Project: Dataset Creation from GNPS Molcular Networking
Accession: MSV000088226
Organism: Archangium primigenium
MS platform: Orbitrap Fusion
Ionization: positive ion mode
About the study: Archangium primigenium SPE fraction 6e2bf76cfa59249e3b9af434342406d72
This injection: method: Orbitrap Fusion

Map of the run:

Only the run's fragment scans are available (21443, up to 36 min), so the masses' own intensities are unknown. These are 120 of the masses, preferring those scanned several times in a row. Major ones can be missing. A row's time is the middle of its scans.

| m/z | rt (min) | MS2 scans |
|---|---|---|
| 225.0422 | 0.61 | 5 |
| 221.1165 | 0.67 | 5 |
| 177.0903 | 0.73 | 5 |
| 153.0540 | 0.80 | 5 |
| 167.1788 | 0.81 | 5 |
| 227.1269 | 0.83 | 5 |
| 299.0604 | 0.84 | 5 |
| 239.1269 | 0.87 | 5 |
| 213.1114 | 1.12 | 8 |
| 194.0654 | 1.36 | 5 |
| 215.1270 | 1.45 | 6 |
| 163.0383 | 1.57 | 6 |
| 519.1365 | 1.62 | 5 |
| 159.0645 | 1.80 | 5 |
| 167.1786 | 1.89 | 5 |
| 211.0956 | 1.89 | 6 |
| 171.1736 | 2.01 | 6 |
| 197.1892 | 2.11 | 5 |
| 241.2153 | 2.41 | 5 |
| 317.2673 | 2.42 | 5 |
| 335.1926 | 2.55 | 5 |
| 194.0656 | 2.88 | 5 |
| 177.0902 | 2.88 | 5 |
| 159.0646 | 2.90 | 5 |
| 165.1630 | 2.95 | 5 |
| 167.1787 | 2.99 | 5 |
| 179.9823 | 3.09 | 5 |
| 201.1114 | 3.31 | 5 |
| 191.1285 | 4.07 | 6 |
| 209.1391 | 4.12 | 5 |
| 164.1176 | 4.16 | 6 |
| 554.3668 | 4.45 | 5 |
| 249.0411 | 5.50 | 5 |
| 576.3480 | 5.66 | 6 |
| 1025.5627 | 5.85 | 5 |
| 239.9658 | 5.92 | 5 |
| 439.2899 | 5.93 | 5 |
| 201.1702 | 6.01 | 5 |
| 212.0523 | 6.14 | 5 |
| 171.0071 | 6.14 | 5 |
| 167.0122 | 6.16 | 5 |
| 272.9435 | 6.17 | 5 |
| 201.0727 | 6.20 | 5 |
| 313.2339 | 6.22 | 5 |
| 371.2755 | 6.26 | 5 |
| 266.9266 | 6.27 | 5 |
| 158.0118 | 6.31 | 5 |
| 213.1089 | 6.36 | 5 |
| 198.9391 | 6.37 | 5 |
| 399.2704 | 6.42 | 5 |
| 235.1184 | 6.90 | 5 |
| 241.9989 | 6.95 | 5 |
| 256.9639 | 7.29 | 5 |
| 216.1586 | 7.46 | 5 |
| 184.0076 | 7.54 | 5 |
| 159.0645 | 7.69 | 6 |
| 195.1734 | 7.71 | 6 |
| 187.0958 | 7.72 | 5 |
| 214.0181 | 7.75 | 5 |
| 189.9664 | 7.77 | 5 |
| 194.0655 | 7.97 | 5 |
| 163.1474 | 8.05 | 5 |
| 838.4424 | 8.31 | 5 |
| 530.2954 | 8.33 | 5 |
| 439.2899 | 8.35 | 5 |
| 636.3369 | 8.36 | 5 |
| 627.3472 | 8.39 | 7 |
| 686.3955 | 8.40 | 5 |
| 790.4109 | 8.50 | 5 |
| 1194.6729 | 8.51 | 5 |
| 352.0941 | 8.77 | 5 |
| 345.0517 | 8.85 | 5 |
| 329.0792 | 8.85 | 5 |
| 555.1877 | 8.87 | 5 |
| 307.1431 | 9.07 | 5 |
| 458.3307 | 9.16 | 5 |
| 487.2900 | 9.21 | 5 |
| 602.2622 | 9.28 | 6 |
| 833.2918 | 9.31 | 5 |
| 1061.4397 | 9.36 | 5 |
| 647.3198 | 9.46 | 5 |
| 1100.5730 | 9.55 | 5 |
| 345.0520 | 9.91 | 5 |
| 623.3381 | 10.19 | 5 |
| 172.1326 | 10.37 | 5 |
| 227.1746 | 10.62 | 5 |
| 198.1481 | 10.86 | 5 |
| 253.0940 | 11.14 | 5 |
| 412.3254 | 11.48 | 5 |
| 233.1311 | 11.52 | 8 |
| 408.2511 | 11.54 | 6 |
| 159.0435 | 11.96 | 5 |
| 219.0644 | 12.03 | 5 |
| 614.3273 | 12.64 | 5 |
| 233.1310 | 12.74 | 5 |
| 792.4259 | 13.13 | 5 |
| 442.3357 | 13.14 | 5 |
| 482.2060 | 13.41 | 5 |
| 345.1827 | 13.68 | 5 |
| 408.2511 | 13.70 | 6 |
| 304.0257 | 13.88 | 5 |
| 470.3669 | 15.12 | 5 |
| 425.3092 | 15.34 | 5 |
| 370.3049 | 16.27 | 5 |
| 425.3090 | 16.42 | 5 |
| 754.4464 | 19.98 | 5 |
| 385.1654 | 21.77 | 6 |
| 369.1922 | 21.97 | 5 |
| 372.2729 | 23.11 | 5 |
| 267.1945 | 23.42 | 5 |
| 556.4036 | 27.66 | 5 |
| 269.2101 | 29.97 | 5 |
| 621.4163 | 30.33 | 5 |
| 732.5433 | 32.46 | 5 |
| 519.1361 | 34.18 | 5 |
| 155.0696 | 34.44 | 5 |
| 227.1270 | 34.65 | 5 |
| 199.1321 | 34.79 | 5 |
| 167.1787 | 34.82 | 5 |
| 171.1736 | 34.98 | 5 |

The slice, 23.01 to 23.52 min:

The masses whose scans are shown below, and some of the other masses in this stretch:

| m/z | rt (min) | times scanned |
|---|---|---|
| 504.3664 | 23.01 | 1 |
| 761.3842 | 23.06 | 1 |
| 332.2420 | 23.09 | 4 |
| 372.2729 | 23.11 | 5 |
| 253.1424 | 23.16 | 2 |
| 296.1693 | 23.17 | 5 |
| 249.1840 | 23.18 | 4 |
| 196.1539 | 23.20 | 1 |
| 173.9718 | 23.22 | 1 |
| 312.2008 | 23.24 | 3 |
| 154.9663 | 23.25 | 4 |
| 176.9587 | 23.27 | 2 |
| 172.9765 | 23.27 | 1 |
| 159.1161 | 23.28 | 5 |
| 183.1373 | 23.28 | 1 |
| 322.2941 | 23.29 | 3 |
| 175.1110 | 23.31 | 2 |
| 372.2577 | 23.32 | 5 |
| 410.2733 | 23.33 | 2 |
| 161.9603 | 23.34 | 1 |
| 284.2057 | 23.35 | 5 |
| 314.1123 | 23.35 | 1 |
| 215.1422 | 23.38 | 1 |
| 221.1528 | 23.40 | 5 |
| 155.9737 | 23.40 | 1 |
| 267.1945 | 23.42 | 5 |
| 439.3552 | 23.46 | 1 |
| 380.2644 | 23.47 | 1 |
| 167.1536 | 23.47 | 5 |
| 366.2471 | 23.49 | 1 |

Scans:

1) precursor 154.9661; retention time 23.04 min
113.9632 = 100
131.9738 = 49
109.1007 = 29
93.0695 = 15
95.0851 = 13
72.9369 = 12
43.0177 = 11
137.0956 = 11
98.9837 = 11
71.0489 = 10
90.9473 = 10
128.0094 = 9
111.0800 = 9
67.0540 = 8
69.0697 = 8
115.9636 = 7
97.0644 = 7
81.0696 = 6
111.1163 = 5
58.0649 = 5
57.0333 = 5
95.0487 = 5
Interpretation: Probably not a sample metabolite as such: iron adduct ion, FeC4H5NO2+. (p = 0.97)

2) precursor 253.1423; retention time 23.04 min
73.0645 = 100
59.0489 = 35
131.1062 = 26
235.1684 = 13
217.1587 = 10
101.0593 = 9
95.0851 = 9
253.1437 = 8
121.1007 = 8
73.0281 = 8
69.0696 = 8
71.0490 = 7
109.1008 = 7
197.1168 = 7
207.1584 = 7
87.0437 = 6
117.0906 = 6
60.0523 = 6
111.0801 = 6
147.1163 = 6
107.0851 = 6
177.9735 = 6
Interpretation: Ion C14H21O4+, likely [M+H]+ of C14H20O4; structure open. (p = 0.95).
Assigned peaks: m/z 253.1437 precursor | m/z 197.1168 C11H17O3+ (C3H4O lost) | m/z 147.1163 C11H15+ | m/z 131.1062 C7H15O2+ | m/z 121.1007 C9H13+ | m/z 117.0906 C6H13O2+ | m/z 111.0801 C7H11O+ | m/z 109.1008 C8H13+ | m/z 107.0851 C8H11+ | m/z 101.0593 C5H9O2+ | m/z 95.0851 C7H11+ | m/z 87.0437 C4H7O2+ | m/z 73.0645 C4H9O+ | m/z 73.0281 C3H5O2+ | m/z 71.0490 C4H7O+ | m/z 69.0696 C5H9+ | m/z 59.0489 C3H7O+

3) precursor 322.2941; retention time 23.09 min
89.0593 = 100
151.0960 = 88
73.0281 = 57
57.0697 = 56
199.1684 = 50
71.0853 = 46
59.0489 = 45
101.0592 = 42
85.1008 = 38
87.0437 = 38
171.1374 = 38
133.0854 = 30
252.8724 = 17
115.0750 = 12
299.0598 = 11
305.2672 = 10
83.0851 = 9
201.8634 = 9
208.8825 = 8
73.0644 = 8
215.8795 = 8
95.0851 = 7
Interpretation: Ion C17H40NO4+, likely [M+NH4]+ of C17H36O4; structure open. (p = 0.97). Likely class: Organooxygen compounds.
Assigned peaks: m/z 305.2672 C17H37O4+ (NH3 lost) | m/z 171.1374 C10H19O2+ | m/z 151.0960 C6H15O4+ | m/z 115.0750 C6H11O2+ | m/z 101.0592 C5H9O2+ | m/z 95.0851 C7H11+ | m/z 87.0437 C4H7O2+ | m/z 85.1008 C6H13+ | m/z 83.0851 C6H11+ | m/z 73.0644 C4H9O+ | m/z 73.0281 C3H5O2+ | m/z 71.0853 C5H11+ | m/z 59.0489 C3H7O+ | m/z 57.0697 C4H9+

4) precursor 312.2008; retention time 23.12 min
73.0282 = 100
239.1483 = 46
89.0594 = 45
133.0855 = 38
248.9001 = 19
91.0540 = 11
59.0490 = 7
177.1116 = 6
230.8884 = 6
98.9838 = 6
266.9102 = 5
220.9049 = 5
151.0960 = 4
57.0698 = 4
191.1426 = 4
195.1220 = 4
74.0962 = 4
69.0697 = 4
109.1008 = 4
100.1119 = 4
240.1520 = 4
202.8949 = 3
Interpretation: Ion C13H30NO7+, likely [M+NH4]+ of C13H26O7; structure open. (p = 0.96).
Assigned peaks: m/z 239.1483 C10H23O6+ (C3H7NO lost) | m/z 177.1116 C8H17O4+ | m/z 151.0960 C6H15O4+ | m/z 133.0855 C6H13O3+ | m/z 91.0540 C7H7+ | m/z 89.0594 C4H9O2+ | m/z 73.0282 C3H5O2+ | m/z 59.0490 C3H7O+ | m/z 57.0698 C4H9+

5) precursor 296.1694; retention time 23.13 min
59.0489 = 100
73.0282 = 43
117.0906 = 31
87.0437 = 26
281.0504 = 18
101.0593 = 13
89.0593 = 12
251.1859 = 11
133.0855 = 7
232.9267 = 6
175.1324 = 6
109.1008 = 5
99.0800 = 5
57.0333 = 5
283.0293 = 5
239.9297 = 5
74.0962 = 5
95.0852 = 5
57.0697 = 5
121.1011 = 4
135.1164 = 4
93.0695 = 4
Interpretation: Ion C12H26NO7+, likely [M+NH4]+ of C12H22O7; structure open. (p = 0.95).
Assigned peaks: m/z 175.1324 C9H19O3+ | m/z 135.1164 C10H15+ | m/z 133.0855 C6H13O3+ | m/z 121.1011 C9H13+ | m/z 117.0906 C6H13O2+ | m/z 109.1008 C8H13+ | m/z 101.0593 C5H9O2+ | m/z 99.0800 C6H11O+ | m/z 95.0852 C7H11+ | m/z 93.0695 C7H9+ | m/z 89.0593 C4H9O2+ | m/z 87.0437 C4H7O2+ | m/z 73.0282 C3H5O2+ | m/z 59.0489 C3H7O+ | m/z 57.0697 C4H9+ | m/z 57.0333 C3H5O+

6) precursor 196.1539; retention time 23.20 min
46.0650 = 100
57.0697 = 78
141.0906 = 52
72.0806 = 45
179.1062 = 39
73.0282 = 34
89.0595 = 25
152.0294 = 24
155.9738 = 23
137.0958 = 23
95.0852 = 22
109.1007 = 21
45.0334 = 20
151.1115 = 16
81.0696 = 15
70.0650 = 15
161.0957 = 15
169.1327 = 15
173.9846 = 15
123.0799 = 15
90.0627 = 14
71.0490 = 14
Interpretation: Best ion formula, uncertain: C8H22NO4+. The call may need more than this one scan. (p = 0.54).
Assigned peaks: m/z 95.0852 C7H11+ | m/z 89.0595 C4H9O2+ | m/z 81.0696 C6H9+ | m/z 73.0282 C3H5O2+ | m/z 71.0490 C4H7O+ | m/z 57.0697 C4H9+ | m/z 45.0334 C2H5O+

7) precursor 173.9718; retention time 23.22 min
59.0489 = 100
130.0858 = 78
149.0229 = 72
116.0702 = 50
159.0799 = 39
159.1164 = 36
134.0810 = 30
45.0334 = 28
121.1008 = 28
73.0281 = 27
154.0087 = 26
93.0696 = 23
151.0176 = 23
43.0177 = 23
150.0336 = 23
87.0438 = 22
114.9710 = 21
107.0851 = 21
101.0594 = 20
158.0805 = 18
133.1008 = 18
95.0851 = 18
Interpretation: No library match. No formula scored well.

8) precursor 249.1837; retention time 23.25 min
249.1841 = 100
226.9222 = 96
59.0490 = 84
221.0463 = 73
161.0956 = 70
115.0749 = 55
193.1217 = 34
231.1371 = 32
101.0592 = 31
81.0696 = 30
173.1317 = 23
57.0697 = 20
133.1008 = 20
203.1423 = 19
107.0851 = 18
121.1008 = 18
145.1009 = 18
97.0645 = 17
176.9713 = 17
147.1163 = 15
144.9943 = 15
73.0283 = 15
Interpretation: Best ion formula, uncertain: C16H25O2+. (p = 0.75).
Assigned peaks: m/z 249.1841 precursor | m/z 203.1423 C14H19O+ (C2H6O lost) | m/z 193.1217 C12H17O2+ (C4H8 lost) | m/z 173.1317 C13H17+ (C3H8O2 lost) | m/z 161.0956 C11H13O+ (C5H12O lost) | m/z 147.1163 C11H15+ | m/z 145.1009 C11H13+ | m/z 133.1008 C10H13+ | m/z 121.1008 C9H13+ | m/z 115.0749 C6H11O2+ | m/z 107.0851 C8H11+ | m/z 101.0592 C5H9O2+ | m/z 97.0645 C6H9O+ | m/z 81.0696 C6H9+ | m/z 73.0283 C3H5O2+ | m/z 59.0490 C3H7O+ | m/z 57.0697 C4H9+

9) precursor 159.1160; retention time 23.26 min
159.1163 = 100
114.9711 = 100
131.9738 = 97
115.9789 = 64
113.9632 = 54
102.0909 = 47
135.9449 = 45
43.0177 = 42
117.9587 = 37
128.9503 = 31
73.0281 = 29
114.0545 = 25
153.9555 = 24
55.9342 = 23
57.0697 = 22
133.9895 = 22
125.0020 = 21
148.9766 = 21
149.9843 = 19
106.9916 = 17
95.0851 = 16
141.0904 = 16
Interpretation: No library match. No formula scored well. Low-mass fragments fit 57.0697 C4H9+.

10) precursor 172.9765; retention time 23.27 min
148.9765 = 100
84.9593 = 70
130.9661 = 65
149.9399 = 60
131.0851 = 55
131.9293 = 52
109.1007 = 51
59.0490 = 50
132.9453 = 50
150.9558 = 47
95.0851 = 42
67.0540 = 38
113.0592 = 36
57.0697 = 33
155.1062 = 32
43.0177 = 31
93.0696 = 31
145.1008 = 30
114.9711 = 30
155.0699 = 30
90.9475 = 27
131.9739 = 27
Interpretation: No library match. No formula scored well. Losses from the precursor: C2H2O to 130.9661.

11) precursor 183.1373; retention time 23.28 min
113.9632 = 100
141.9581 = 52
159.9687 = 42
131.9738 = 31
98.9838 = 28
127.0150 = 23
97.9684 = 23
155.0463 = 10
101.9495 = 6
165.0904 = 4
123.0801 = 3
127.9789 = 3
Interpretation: Ion C11H19O2+, likely [M+H]+ of C11H18O2; structure open. Much of the strong signal is not assigned to this ion.

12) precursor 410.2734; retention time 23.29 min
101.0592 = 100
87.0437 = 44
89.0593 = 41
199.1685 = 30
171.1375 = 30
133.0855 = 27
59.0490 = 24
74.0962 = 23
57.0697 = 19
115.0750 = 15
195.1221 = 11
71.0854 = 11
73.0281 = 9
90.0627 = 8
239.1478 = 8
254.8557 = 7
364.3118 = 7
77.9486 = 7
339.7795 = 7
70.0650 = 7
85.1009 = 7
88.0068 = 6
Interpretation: Best ion formula, uncertain: C19H40NO8+. The call may need more than this one scan. (p = 0.68).
Assigned peaks: m/z 239.1478 C10H23O6+ | m/z 199.1685 C12H23O2+ | m/z 195.1221 C8H19O5+ | m/z 171.1375 C10H19O2+ | m/z 133.0855 C6H13O3+ | m/z 115.0750 C6H11O2+ | m/z 101.0592 C5H9O2+ | m/z 89.0593 C4H9O2+ | m/z 87.0437 C4H7O2+ | m/z 85.1009 C6H13+ | m/z 73.0281 C3H5O2+ | m/z 71.0854 C5H11+ | m/z 59.0490 C3H7O+ | m/z 57.0697 C4H9+

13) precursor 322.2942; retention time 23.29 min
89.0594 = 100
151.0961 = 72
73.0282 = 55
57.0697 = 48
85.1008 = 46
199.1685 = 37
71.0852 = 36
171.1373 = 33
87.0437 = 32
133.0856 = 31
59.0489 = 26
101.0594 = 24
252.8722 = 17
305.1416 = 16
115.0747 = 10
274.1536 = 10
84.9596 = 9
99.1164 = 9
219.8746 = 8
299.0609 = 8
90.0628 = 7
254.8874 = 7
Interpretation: Tentatively 2-[2-(2-undecoxyethoxy)ethoxy]ethanol, CCCCCCCCCCCOCCOCCOCCO or a related isomer (C17H36O4, [M+NH4]+). (p = 0.50). Likely class: Organooxygen compounds.
Assigned peaks: m/z 171.1373 C10H19O2+ | m/z 151.0961 C6H15O4+ | m/z 115.0747 C6H11O2+ | m/z 101.0594 C5H9O2+ | m/z 99.1164 C7H15+ | m/z 87.0437 C4H7O2+ | m/z 85.1008 C6H13+ | m/z 73.0282 C3H5O2+ | m/z 71.0852 C5H11+ | m/z 59.0489 C3H7O+ | m/z 57.0697 C4H9+

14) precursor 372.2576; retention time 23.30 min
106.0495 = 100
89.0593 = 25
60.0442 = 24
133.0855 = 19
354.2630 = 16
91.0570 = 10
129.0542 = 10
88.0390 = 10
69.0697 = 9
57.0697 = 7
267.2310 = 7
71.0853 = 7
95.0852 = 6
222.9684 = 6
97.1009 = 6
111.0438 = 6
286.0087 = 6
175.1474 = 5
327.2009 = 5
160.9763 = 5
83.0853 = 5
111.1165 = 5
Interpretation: Best ion formula, uncertain: C16H38NO8+. Another ion of the same compound would help confirm this. (p = 0.73).
Assigned peaks: m/z 327.2009 C14H31O8+ (C2H7N lost) | m/z 175.1474 C13H19+ | m/z 133.0855 C6H13O3+ | m/z 129.0542 C6H9O3+ | m/z 111.1165 C8H15+ | m/z 111.0438 C6H7O2+ | m/z 106.0495 C3H8NO3+ | m/z 97.1009 C7H13+ | m/z 95.0852 C7H11+ | m/z 89.0593 C4H9O2+ | m/z 88.0390 C3H6NO2+ | m/z 83.0853 C6H11+ | m/z 71.0853 C5H11+ | m/z 69.0697 C5H9+ | m/z 60.0442 C2H6NO+ | m/z 57.0697 C4H9+

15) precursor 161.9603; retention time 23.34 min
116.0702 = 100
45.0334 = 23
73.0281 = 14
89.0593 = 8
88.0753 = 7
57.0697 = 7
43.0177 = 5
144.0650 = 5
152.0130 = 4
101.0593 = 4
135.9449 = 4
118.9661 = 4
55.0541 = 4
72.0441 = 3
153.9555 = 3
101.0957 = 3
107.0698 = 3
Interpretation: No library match. No formula scored well.

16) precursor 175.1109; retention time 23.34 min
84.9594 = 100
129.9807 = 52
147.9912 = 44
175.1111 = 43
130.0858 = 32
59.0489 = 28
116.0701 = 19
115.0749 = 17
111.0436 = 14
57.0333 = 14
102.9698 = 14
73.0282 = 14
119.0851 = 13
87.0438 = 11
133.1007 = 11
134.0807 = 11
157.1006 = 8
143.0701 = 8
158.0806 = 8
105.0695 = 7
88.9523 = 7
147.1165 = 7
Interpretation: Best ion formula, uncertain: C12H15O+. May be an in-source fragment. Much of the strong signal is not assigned to this ion.

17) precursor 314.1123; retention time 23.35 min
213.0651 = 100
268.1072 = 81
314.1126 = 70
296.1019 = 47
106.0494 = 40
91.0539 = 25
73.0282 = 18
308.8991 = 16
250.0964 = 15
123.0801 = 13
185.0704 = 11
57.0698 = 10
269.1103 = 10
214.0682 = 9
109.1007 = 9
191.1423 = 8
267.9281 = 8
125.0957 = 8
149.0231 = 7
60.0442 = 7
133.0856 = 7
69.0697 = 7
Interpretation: Tentatively CC(O)C(NC(=O)c1cc2c(cn1)[nH]c1ccccc12)C(=O)O or a related isomer (C16H15N3O4, [M+H]+). (p = 0.52).
Assigned peaks: m/z 314.1126 precursor | m/z 296.1019 C16H14N3O3+ (H2O lost) | m/z 268.1072 C15H14N3O2+ (CH2O2 lost) | m/z 250.0964 C15H12N3O+ (CH2O2 + H2O lost) | m/z 213.0651 C12H9N2O2+ | m/z 185.0704 C11H9N2O+ | m/z 149.0231 C8H5O3+ | m/z 123.0801 C8H11O+ | m/z 106.0494 C3H8NO3+ | m/z 91.0539 C7H7+ | m/z 73.0282 C3H5O2+ | m/z 69.0697 C5H9+ | m/z 60.0442 C2H6NO+ | m/z 57.0698 C4H9+
Candidates for C16H15N3O4 [M+H]+, with the chance of each: CC(O)C(NC(=O)c1cc2c(cn1)[nH]c1ccccc12)C(=O)O, p=20% | none of these, p=80%

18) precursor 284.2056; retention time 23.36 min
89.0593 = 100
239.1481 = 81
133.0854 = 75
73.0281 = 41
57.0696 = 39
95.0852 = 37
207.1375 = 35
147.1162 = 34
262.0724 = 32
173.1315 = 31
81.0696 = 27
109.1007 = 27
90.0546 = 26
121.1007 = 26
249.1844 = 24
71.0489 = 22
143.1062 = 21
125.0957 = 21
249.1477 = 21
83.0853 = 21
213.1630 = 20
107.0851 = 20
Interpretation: Best ion formula, uncertain: C12H30NO6+. The call may need more than this one scan. (p = 0.75).
Assigned peaks: m/z 239.1481 C10H23O6+ (C2H7N lost) | m/z 147.1162 C11H15+ | m/z 143.1062 C8H15O2+ | m/z 133.0854 C6H13O3+ | m/z 125.0957 C8H13O+ | m/z 121.1007 C9H13+ | m/z 109.1007 C8H13+ | m/z 107.0851 C8H11+ | m/z 95.0852 C7H11+ | m/z 89.0593 C4H9O2+ | m/z 83.0853 C6H11+ | m/z 81.0696 C6H9+ | m/z 73.0281 C3H5O2+ | m/z 71.0489 C4H7O+ | m/z 57.0696 C4H9+

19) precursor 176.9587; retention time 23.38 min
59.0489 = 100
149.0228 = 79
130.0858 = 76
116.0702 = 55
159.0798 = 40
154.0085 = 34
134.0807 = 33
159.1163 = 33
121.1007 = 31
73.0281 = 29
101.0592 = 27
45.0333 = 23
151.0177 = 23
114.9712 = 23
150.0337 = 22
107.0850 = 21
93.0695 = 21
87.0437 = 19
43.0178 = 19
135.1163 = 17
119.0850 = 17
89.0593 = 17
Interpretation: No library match. No formula scored well.

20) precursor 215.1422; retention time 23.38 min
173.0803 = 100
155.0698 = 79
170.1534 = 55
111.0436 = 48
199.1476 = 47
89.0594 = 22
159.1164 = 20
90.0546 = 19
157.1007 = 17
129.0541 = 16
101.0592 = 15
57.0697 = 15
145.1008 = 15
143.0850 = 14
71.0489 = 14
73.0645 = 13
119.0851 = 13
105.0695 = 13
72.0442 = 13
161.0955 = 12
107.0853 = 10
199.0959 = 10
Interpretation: Best ion formula, uncertain: C15H19O+. The call may need more than this one scan. Much of the strong signal is not assigned to this ion.

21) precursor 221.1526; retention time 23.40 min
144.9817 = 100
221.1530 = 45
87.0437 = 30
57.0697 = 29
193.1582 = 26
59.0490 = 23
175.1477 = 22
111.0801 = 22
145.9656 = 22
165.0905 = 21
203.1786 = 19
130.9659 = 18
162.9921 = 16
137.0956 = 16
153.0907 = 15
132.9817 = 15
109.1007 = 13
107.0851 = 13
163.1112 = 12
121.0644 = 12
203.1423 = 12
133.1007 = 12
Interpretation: Ion C14H21O2+, likely [M+H]+ of C14H20O2; structure open. (p = 0.90).
Assigned peaks: m/z 221.1530 precursor | m/z 203.1423 C14H19O+ (H2O lost) | m/z 193.1582 C13H21O+ (CO lost) | m/z 175.1477 C13H19+ (CH2O2 lost) | m/z 165.0905 C10H13O2+ (C4H8 lost) | m/z 163.1112 C11H15O+ (C3H6O lost) | m/z 153.0907 C9H13O2+ (C5H8 lost) | m/z 137.0956 C9H13O+ (C5H8O lost) | m/z 133.1007 C10H13+ (C4H8O2 lost) | m/z 121.0644 C8H9O+ | m/z 111.0801 C7H11O+ | m/z 109.1007 C8H13+ | m/z 107.0851 C8H11+ | m/z 87.0437 C4H7O2+ | m/z 59.0490 C3H7O+ | m/z 57.0697 C4H9+

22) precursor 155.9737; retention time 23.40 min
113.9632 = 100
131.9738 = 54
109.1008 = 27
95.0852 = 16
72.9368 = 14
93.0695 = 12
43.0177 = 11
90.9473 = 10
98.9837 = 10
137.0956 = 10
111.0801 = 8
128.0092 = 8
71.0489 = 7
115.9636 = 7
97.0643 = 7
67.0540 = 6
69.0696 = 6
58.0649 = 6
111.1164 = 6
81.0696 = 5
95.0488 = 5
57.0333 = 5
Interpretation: Probably not a sample metabolite as such: iron adduct ion, FeC4H6NO2+. (p = 0.97)

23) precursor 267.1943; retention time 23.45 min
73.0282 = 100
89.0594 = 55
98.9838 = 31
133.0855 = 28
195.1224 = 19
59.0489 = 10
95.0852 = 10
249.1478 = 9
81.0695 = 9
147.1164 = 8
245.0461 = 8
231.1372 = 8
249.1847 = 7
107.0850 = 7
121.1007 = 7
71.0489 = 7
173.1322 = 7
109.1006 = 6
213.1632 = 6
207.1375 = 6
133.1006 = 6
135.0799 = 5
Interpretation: Ion C16H27O3+, likely [M+H]+ of C16H26O3; structure open. (p = 0.95).
Assigned peaks: m/z 249.1847 C16H25O2+ (H2O lost) | m/z 213.1632 C16H21+ (3 H2O lost) | m/z 207.1375 C13H19O2+ (C3H8O lost) | m/z 173.1322 C13H17+ | m/z 147.1164 C11H15+ | m/z 135.0799 C9H11O+ | m/z 133.1006 C10H13+ | m/z 121.1007 C9H13+ | m/z 109.1006 C8H13+ | m/z 107.0850 C8H11+ | m/z 95.0852 C7H11+ | m/z 81.0695 C6H9+ | m/z 73.0282 C3H5O2+ | m/z 71.0489 C4H7O+ | m/z 59.0489 C3H7O+

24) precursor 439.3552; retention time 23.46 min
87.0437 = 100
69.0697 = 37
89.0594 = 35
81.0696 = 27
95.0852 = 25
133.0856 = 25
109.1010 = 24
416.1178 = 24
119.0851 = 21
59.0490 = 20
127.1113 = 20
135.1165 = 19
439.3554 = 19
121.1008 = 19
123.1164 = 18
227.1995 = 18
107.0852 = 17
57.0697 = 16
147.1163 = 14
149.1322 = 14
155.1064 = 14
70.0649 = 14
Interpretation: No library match. No formula scored well. Low-mass fragments fit 155.1064 C9H15O2+, 149.1322 C11H17+, 147.1163 C11H15+, 135.1165 C10H15+, 133.0856 C6H13O3+, 127.1113 C8H15O+, 123.1164 C9H15+, 121.1008 C9H13+, 119.0851 C9H11+, 109.1010 C8H13+, 107.0852 C8H11+, 95.0852 C7H11+, 89.0594 C4H9O2+, 87.0437 C4H7O2+, 81.0696 C6H9+, 70.0649 C4H8N+, 69.0697 C5H9+, 59.0490 C3H7O+, 57.0697 C4H9+. Often a marker: 133.0856 (polyethylene glycol unit), 89.0594 (polyethylene glycol unit); isomers are possible.

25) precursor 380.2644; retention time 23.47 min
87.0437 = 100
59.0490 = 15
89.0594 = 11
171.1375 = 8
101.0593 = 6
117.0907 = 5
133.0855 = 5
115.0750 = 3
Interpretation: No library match. No formula scored well. Low-mass fragments fit 171.1375 C10H19O2+, 101.0593 C5H9O2+, 89.0594 C4H9O2+, 87.0437 C4H7O2+, 59.0490 C3H7O+.

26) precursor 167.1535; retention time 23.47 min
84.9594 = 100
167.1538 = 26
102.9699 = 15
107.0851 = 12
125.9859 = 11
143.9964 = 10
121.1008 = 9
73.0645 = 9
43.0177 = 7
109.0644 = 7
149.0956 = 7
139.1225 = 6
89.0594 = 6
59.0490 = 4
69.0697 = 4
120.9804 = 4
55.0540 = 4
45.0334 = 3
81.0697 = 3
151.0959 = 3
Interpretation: Best ion formula, uncertain: C10H19N2+. The call may need more than this one scan. Much of the strong signal is not assigned to this ion.

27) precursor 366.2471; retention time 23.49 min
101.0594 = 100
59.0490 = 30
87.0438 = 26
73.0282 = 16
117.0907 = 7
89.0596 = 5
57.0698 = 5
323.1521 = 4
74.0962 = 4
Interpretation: Ion C17H36NO7+, likely [M+NH4]+ of C17H32O7; structure open. (p = 0.79).
Assigned peaks: m/z 117.0907 C6H13O2+ | m/z 101.0594 C5H9O2+ | m/z 89.0596 C4H9O2+ | m/z 87.0438 C4H7O2+ | m/z 73.0282 C3H5O2+ | m/z 59.0490 C3H7O+ | m/z 57.0698 C4H9+

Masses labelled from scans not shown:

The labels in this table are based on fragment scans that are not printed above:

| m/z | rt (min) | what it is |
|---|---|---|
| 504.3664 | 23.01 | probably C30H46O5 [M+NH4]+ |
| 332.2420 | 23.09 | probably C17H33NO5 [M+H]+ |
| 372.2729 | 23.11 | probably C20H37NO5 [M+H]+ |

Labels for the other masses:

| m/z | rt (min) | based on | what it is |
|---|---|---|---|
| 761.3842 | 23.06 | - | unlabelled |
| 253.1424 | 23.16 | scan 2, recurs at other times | probably C14H20O4 [M+H]+ (perhaps background, or a peak's tail) |
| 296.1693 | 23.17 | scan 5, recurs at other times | probably C12H22O7 [M+NH4]+ (perhaps background, or a peak's tail) |
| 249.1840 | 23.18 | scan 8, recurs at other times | tentatively C16H25O2+ (perhaps background, or a peak's tail) |
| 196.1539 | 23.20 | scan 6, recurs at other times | tentatively C8H22NO4+ (perhaps background, or a peak's tail) |
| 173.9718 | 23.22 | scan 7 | unlabelled |
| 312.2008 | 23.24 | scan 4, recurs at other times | probably C13H26O7 [M+NH4]+ (perhaps background, or a peak's tail) |
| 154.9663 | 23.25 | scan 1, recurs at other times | probably an iron adduct ion (perhaps background, or a peak's tail) |
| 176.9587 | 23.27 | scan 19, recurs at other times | unlabelled (perhaps background, or a peak's tail) |
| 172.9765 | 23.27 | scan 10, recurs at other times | unlabelled (perhaps background, or a peak's tail) |
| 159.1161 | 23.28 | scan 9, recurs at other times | unlabelled (perhaps background, or a peak's tail) |
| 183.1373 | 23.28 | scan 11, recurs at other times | probably C11H18O2 [M+H]+ (the spectrum may be mixed) (perhaps background, or a peak's tail) |
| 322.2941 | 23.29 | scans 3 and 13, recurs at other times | tentatively 2-[2-(2-undecoxyethoxy)ethoxy]ethanol or an isomer, C17H36O4 [M+NH4]+, usually a lab contaminant (perhaps background, or a peak's tail) |
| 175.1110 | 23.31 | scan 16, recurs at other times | tentatively C12H15O+ (the spectrum may be mixed) (perhaps background, or a peak's tail) |
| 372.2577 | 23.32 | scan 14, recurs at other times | tentatively C16H38NO8+ (perhaps background, or a peak's tail) |
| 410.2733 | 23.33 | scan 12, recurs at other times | tentatively C19H40NO8+ (perhaps background, or a peak's tail) |
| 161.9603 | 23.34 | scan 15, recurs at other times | unlabelled (perhaps background, or a peak's tail) |
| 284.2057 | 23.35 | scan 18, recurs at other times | tentatively C12H30NO6+ (perhaps background, or a peak's tail) |
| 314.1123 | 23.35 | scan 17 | tentatively CC(O)C(NC(=O)c1cc2c(cn1)[nH]c1ccccc12)C(=O)O or an isomer, C16H15N3O4 [M+H]+ |
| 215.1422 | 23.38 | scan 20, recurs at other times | tentatively C15H19O+ (the spectrum may be mixed) (perhaps background, or a peak's tail) |
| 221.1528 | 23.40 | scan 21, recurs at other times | probably C14H20O2 [M+H]+ (perhaps background, or a peak's tail) |
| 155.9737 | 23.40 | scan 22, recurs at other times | probably an iron adduct ion (perhaps background, or a peak's tail) |
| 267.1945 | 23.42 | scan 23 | probably C16H26O3 [M+H]+ |
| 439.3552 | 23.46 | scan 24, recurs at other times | unlabelled (perhaps background, or a peak's tail) |
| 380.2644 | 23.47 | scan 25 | unlabelled |
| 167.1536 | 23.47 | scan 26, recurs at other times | tentatively C10H19N2+ (the spectrum may be mixed) (perhaps background, or a peak's tail) |
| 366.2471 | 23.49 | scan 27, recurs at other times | probably C17H32O7 [M+NH4]+ (perhaps background, or a peak's tail) |